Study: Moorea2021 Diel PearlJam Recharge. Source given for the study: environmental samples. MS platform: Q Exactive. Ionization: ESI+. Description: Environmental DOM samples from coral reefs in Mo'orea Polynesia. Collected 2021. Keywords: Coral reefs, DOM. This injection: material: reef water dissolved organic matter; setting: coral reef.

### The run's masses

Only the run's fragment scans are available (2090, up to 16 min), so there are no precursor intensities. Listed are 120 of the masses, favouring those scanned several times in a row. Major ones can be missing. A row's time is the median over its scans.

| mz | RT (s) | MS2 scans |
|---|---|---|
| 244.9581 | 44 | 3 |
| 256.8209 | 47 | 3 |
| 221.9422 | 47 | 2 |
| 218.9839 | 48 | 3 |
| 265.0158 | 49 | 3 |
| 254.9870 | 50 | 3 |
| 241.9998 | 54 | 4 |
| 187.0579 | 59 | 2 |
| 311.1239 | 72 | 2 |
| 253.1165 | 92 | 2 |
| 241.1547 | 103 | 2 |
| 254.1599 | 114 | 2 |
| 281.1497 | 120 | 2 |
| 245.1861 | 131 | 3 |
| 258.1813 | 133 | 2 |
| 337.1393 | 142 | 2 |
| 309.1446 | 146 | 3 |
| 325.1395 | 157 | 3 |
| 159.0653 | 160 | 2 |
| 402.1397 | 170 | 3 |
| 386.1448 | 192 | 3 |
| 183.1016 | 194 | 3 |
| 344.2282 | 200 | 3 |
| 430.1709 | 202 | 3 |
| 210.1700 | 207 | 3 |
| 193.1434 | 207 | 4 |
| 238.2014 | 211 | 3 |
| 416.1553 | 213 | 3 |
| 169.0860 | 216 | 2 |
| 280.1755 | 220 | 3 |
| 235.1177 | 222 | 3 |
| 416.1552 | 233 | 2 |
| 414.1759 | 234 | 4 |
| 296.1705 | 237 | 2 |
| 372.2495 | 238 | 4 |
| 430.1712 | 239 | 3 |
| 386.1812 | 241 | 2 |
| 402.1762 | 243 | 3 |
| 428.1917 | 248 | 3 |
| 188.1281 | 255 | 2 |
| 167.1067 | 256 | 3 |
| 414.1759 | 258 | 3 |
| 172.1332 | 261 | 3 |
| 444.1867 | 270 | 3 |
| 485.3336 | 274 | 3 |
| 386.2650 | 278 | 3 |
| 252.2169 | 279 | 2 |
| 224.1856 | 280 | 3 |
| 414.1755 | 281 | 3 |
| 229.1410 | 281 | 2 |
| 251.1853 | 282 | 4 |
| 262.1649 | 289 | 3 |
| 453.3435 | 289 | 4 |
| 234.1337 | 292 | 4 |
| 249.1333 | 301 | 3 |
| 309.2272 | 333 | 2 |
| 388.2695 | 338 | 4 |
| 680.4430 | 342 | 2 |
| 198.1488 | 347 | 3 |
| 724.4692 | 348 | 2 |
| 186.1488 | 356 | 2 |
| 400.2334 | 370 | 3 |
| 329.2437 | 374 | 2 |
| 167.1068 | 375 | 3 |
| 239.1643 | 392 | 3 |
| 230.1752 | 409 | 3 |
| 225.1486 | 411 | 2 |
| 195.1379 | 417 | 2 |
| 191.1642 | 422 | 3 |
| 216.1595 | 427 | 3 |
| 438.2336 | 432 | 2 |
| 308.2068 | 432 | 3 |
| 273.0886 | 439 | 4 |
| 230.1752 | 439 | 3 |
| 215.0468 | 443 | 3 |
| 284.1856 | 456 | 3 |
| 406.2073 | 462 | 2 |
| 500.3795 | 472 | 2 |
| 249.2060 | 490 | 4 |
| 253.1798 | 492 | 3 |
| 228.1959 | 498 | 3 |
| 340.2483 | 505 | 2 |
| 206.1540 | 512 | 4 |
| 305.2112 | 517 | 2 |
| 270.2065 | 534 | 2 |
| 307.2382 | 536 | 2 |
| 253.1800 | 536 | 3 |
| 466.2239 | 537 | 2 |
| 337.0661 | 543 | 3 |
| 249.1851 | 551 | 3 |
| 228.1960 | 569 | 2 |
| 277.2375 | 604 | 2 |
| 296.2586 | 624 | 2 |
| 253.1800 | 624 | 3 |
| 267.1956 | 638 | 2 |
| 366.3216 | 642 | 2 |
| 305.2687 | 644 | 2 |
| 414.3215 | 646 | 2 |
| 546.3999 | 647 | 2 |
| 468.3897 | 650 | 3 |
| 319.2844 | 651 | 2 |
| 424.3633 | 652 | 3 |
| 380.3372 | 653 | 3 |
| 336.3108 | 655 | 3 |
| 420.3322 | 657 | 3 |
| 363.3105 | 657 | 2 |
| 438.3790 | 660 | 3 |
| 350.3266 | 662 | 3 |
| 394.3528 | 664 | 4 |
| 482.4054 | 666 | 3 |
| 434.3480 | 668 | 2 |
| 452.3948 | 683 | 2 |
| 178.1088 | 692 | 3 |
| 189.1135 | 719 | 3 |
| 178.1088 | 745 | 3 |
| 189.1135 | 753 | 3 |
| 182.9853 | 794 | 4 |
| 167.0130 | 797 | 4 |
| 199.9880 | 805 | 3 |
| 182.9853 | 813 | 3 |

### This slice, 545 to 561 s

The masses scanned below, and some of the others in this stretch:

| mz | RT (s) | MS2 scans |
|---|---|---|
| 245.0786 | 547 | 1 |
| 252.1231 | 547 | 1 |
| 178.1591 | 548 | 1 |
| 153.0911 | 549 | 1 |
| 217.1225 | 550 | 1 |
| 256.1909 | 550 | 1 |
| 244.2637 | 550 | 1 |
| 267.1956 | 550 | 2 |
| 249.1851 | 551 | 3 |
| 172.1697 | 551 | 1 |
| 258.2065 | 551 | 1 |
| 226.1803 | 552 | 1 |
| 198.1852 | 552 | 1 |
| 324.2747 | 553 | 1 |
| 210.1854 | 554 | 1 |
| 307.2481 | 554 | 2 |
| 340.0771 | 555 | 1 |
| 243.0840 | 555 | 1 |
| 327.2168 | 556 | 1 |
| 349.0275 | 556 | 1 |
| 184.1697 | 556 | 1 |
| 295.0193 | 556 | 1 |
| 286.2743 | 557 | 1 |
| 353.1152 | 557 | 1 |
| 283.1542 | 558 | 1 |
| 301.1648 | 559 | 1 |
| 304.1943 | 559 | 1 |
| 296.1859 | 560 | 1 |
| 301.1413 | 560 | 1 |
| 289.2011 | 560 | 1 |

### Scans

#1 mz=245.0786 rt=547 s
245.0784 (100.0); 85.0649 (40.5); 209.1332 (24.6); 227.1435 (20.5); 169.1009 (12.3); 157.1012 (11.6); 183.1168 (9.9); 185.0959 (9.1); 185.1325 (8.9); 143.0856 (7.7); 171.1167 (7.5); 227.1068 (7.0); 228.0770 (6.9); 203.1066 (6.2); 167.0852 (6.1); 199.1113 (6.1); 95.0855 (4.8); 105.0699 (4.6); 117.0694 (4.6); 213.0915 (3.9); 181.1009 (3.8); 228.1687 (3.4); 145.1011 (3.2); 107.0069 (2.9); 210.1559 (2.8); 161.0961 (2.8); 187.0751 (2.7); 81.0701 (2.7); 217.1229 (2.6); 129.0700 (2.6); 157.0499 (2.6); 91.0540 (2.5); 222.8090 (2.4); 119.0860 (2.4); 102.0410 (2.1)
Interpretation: Best ion formula, uncertain: C12H14NaO4+. A better scan would help confirm this.

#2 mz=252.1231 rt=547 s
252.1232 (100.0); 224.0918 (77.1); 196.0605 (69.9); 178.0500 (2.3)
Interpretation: Likely CCOC(=O)c1cc(C(=O)OCC)c(C)nc1C (C13H17NO4, [M+H]+). Likely class: Pyridines and derivatives.
Assigned peaks: 196.0605 = C9H10NO4+; 224.0918 = C11H14NO4+; 252.1232 = C13H18NO4+ (precursor)
Structure candidates for C13H17NO4 [M+H]+, most likely first: CCOC(=O)c1cc(C(=O)OCC)c(C)nc1C, p=0.73; diethyl 2-ethylpyridine-3,5-dicarboxylate, CCOC(=O)c1cnc(CC)c(C(=O)OCC)c1, p=0.08; none of these, p=0.19

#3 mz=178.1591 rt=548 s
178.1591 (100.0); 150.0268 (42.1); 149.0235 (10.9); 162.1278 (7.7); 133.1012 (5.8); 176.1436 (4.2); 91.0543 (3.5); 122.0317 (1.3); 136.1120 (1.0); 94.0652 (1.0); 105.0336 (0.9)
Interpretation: Composition C12H20N+; not identified further.

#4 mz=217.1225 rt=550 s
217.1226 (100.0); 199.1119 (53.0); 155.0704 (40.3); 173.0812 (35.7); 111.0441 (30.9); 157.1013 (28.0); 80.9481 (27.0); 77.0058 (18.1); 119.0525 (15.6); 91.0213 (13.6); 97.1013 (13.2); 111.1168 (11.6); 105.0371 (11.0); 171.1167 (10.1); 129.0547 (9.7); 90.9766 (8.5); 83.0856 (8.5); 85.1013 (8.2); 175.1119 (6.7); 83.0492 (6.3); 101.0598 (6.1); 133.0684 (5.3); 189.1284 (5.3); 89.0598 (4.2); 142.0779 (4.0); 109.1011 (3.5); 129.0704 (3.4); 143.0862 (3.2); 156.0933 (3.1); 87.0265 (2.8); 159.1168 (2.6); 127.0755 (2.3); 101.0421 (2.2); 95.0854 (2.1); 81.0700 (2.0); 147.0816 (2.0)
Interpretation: Composition C14H17O2+; not identified further.

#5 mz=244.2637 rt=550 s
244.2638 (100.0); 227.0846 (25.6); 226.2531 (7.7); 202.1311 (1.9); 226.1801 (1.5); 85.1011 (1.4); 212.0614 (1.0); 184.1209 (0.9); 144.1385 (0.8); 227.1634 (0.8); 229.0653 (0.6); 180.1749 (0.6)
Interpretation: Neutral losses: H2O to 226.2531. By mass alone: 85.1011 C6H13+. Formula: undetermined. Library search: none.

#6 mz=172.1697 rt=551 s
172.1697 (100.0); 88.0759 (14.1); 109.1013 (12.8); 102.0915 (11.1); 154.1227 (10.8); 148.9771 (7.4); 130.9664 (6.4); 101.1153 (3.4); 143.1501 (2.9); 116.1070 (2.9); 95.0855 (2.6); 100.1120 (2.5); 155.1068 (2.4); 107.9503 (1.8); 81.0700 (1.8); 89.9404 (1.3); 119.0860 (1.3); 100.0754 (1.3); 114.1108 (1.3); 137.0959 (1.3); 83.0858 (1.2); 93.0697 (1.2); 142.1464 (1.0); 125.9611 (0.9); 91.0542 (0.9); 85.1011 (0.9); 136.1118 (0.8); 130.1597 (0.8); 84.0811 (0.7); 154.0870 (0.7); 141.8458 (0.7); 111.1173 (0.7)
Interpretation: Likely formula C10H21NO ([M+H]+, ion C10H22NO+). A better scan would help confirm this.
Assigned peaks: 81.0700 = C6H9+; 83.0858 = C6H11+; 84.0811 = C5H10N+; 85.1011 = C6H13+; 88.0759 = C4H10NO+; 93.0697 = C7H9+; 95.0855 = C7H11+; 100.0754 = C5H10NO+; 100.1120 = C6H14N+; 102.0915 = C5H12NO+; 109.1013 = C8H13+; 111.1173 = C8H15+; 116.1070 = C6H14NO+; 130.1597 = C8H20N+; 172.1697 = C10H22NO+ (precursor)
Structure candidates for C10H21NO [M+H]+, most likely first: Decanamide, CCCCCCCCCC(N)=O, p=0.11; N,N-Dimethyloctanamide, CCCCCCCC(=O)N(C)C, p=0.06; none of these, p=0.83

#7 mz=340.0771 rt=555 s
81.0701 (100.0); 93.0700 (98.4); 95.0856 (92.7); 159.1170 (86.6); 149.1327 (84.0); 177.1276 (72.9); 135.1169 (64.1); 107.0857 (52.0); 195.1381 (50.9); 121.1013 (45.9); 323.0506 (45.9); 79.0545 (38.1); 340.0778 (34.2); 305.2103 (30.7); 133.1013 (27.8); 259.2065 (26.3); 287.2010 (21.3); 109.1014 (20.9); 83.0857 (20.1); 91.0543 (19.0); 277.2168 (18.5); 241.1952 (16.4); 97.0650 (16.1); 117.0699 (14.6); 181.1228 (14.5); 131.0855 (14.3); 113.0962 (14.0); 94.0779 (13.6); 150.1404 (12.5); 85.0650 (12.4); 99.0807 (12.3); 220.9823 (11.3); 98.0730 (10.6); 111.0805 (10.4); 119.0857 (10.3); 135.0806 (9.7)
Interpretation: Neutral losses: NH3 to 323.0506. By mass alone: 135.1169 C10H15+, 135.0806 C9H11O+, 133.1013 C10H13+, 131.0855 C10H11+, 121.1013 C9H13+, 119.0857 C9H11+, 117.0699 C9H9+, 113.0962 C7H13O+, 111.0805 C7H11O+, 109.1014 C8H13+, 107.0857 C8H11+, 99.0807 C6H11O+, 97.0650 C6H9O+, 95.0856 C7H11+, 93.0700 C7H9+, 91.0543 C7H7+, 85.0650 C5H9O+, 83.0857 C6H11+, 81.0701 C6H9+, 79.0545 C6H7+. Tentative formulas, best first: C16H19ClNO3S+ 0.37. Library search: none.

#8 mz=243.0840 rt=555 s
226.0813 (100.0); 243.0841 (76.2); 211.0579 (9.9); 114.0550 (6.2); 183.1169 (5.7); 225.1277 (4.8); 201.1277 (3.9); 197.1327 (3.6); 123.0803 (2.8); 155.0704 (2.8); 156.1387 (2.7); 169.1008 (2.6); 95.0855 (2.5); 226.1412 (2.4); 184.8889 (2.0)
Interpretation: Likely formula C15H14OS ([M+H]+, ion C15H15OS+).
Assigned peaks: 183.1169 = C14H15+; 211.0579 = C14H11S+; 226.0813 = C15H14S+•; 243.0841 = C15H15OS+ (precursor)
Structure candidates for C15H14OS [M+H]+, most likely first: 9,9-dimethylthioxanthene 10-oxide, CC1(C)c2ccccc2S(=O)c2ccccc21, p=0.10; 2,7-dimethyl-9H-thioxanthene 10-oxide, Cc1ccc2c(c1)Cc1cc(C)ccc1S2=O, p=0.07; 2-ethyl-8-methyldibenzothiophene 5-oxide, CCc1ccc2c(c1)-c1cc(C)ccc1S2=O, p=0.04; 1,2-dimethyl-9H-thioxanthene 10-oxide, Cc1ccc2c(c1C)Cc1ccccc1S2=O, p=0.04; none of these, p=0.75

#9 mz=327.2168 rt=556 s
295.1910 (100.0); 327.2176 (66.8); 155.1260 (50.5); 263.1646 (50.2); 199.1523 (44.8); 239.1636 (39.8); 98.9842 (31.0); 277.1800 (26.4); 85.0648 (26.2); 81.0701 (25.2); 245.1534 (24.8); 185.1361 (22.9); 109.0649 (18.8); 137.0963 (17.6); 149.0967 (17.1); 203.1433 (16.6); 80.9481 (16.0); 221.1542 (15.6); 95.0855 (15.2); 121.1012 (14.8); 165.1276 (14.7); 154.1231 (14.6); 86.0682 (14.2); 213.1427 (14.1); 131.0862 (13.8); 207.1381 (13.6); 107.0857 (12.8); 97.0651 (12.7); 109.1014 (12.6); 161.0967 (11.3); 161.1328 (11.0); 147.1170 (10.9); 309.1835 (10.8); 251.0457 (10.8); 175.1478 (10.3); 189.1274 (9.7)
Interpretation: Likely formula C18H30O5 ([M+H]+, ion C18H31O5+).
Assigned peaks: 81.0701 = C6H9+; 85.0648 = C5H9O+; 95.0855 = C7H11+; 97.0651 = C6H9O+; 107.0857 = C8H11+; 109.0649 = C7H9O+; 109.1014 = C8H13+; 121.1012 = C9H13+; 131.0862 = C10H11+; 137.0963 = C9H13O+; 147.1170 = C11H15+; 149.0967 = C10H13O+; 161.0967 = C11H13O+; 161.1328 = C12H17+; 165.1276 = C11H17O+; 175.1478 = C13H19+; 207.1381 = C13H19O2+; 221.1542 = C14H21O2+; 239.1636 = C14H23O3+; 245.1534 = C16H21O2+; 263.1646 = C16H23O3+; 277.1800 = C17H25O3+; 295.1910 = C17H27O4+; 327.2176 = C18H31O5+ (precursor)

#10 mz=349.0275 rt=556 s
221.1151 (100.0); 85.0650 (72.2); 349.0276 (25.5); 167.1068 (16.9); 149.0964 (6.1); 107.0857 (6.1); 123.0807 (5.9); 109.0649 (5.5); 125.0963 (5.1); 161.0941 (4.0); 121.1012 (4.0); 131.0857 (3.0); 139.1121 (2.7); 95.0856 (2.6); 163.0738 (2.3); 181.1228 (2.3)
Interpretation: By mass alone: 125.0963 C8H13O+, 123.0807 C8H11O+, 109.0649 C7H9O+, 107.0857 C8H11+, 85.0650 C5H9O+. Formula: undetermined. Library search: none.

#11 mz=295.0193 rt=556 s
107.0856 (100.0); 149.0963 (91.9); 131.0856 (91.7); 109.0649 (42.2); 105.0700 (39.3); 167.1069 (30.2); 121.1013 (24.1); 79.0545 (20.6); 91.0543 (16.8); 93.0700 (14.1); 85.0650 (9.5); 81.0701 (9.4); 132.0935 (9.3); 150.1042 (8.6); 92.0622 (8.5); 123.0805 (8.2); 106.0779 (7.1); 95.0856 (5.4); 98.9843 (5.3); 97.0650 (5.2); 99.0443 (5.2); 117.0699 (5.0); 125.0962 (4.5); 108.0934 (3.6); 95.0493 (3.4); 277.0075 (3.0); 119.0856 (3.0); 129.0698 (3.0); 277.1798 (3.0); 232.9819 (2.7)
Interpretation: By mass alone: 93.0700 C7H9+, 91.0543 C7H7+, 85.0650 C5H9O+, 81.0701 C6H9+, 79.0545 C6H7+. Formula: undetermined. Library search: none.

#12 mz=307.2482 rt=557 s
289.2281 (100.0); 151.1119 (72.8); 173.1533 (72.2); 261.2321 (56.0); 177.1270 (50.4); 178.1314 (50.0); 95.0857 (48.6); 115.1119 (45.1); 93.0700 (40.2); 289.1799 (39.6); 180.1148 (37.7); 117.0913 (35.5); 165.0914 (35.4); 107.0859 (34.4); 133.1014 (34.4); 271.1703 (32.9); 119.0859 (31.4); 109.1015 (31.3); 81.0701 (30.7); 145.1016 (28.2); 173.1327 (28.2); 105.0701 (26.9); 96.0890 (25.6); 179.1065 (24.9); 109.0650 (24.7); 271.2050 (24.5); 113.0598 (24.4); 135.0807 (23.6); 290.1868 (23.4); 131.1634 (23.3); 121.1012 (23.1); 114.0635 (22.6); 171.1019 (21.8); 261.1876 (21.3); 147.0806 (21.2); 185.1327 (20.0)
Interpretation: Likely formula C16H34O5 ([M+H]+, ion C16H35O5+). A better scan would help confirm this.
Assigned peaks: 81.0701 = C6H9+; 93.0700 = C7H9+; 95.0857 = C7H11+; 105.0701 = C8H9+; 107.0859 = C8H11+; 109.0650 = C7H9O+; 109.1015 = C8H13+; 113.0598 = C6H9O2+; 115.1119 = C7H15O+; 117.0913 = C6H13O2+; 119.0859 = C9H11+; 121.1012 = C9H13+; 133.1014 = C10H13+; 135.0807 = C9H11O+; 145.1016 = C11H13+; 151.1119 = C10H15O+; 173.1533 = C10H21O2+
Structure candidates for C16H34O5 [M+H]+, most likely first: CCCCOCC(C)OCC(C)OCC(C)OCC(C)O, p=0.08; 2-[2-[2-(2-butoxypropoxy)propoxy]propoxy]propan-1-ol, CCCCOC(C)COC(C)COC(C)COC(C)CO, p=0.03; none of these, p=0.89

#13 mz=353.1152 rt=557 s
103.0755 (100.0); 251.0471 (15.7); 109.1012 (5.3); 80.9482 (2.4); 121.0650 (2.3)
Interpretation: Likely formula C17H21O6P ([M+H]+, ion C17H22O6P+). Likely class: Organic phosphoric acids and derivatives.
Assigned peaks: 103.0755 = C5H11O2+; 109.1012 = C8H13+; 251.0471 = C12H12O4P+
Structure candidates for C17H21O6P [M+H]+, most likely first: COCCOCCOP(=O)(Oc1ccccc1)Oc1ccccc1 (in silico), p=0.18; none of these, p=0.82

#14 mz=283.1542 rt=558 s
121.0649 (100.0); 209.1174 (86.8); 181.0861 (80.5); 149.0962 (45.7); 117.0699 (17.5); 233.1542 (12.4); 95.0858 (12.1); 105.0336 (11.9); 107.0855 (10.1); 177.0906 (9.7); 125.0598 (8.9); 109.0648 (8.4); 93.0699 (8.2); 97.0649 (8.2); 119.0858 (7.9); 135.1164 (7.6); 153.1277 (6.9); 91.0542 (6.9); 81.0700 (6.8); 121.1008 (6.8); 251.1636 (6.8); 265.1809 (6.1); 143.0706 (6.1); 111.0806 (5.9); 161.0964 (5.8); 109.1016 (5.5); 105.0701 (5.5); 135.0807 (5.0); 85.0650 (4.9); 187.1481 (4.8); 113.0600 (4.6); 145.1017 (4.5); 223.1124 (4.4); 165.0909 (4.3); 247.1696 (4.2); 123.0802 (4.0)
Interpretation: Likely formula C15H22O5 ([M+H]+, ion C15H23O5+).
Assigned peaks: 81.0700 = C6H9+; 85.0650 = C5H9O+; 91.0542 = C7H7+; 93.0699 = C7H9+; 95.0858 = C7H11+; 97.0649 = C6H9O+; 105.0336 = C7H5O+; 105.0701 = C8H9+; 107.0855 = C8H11+; 109.0648 = C7H9O+; 109.1016 = C8H13+; 111.0806 = C7H11O+; 113.0600 = C6H9O2+; 117.0699 = C9H9+; 119.0858 = C9H11+; 121.0649 = C8H9O+; 121.1008 = C9H13+; 125.0598 = C7H9O2+; 135.0807 = C9H11O+; 135.1164 = C10H15+; 143.0706 = C7H11O3+; 145.1017 = C11H13+; 149.0962 = C10H13O+; 153.1277 = C10H17O+; 161.0964 = C11H13O+; 165.0909 = C10H13O2+; 177.0906 = C11H13O2+; 181.0861 = C10H13O3+; 187.1481 = C14H19+; 209.1174 = C12H17O3+

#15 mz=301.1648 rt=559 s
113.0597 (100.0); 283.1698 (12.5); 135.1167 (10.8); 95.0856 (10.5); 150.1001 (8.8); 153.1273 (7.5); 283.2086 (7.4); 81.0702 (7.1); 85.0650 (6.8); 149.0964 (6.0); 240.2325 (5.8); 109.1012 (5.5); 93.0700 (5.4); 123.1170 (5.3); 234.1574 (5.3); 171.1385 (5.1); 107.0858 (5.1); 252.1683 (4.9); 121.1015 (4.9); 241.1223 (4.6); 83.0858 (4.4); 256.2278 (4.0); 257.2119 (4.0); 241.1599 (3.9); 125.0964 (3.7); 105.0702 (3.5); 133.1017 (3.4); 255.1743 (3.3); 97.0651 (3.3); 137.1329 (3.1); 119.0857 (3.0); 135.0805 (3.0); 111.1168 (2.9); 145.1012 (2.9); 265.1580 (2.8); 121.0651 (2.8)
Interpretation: Best ion formula, uncertain: C15H25O6+. A better scan would help confirm this.
Assigned peaks: 81.0702 = C6H9+; 83.0858 = C6H11+; 85.0650 = C5H9O+; 93.0700 = C7H9+; 95.0856 = C7H11+; 107.0858 = C8H11+; 109.1012 = C8H13+; 113.0597 = C6H9O2+; 121.1015 = C9H13+; 123.1170 = C9H15+; 135.1167 = C10H15+; 149.0964 = C10H13O+; 153.1273 = C10H17O+; 171.1385 = C10H19O2+
Structure candidates for C15H24O6 [M+H]+, most likely first: CCC(=O)OC1CC2CC(OC(=O)CO)C1(C)OC2(C)C, p=0.07; CC(=O)COC1CC2CC(OCC(=O)O)C1(C)OC2(C)C, p=0.03; none of these, p=0.90

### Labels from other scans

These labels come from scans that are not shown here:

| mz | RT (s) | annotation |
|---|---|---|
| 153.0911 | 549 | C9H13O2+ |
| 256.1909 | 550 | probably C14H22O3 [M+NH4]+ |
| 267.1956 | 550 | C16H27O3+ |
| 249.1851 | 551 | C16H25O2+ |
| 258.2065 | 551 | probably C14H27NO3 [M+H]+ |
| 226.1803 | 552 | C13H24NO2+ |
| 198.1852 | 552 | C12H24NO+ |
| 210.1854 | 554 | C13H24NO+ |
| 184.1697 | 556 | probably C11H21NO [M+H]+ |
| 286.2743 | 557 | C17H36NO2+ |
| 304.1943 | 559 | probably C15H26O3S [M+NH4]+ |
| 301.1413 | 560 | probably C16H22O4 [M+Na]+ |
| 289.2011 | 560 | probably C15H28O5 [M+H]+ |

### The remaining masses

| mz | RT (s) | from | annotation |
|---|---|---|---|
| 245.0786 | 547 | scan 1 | tentatively C12H14NaO4+ |
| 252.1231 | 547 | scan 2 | likely CCOC(=O)c1cc(C(=O)OCC)c(C)nc1C, C13H17NO4 [M+H]+ |
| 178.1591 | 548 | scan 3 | probably C12H20N+ |
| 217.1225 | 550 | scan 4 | probably C14H17O2+ |
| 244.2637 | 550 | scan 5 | unassigned |
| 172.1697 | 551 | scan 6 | probably C10H21NO [M+H]+ |
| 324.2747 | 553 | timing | probably [M+NH4]+ of the molecule that gives 307.2481 (C16H34O5) |
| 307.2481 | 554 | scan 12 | probably C16H34O5 [M+H]+ |
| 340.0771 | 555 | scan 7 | unassigned |
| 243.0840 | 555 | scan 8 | probably C15H14OS [M+H]+ |
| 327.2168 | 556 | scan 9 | probably C18H30O5 [M+H]+ |
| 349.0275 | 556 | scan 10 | unassigned |
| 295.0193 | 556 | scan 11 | unassigned |
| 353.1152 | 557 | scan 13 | probably C17H21O6P [M+H]+ |
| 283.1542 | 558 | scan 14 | probably C15H22O5 [M+H]+ |
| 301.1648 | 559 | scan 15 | tentatively C15H25O6+ |
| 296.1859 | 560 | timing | probably [M+NH4]+ of the molecule that gives 301.1413 (C16H22O4) |

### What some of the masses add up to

- At 554 s, 2 masses probably come from one molecule, C16H34O5: 307.2481 [M+H]+ and 324.2747 [M+NH4]+.
- At 560 s, 2 masses probably come from one molecule, C16H22O4: 301.1413 [M+Na]+ and 296.1859 [M+NH4]+.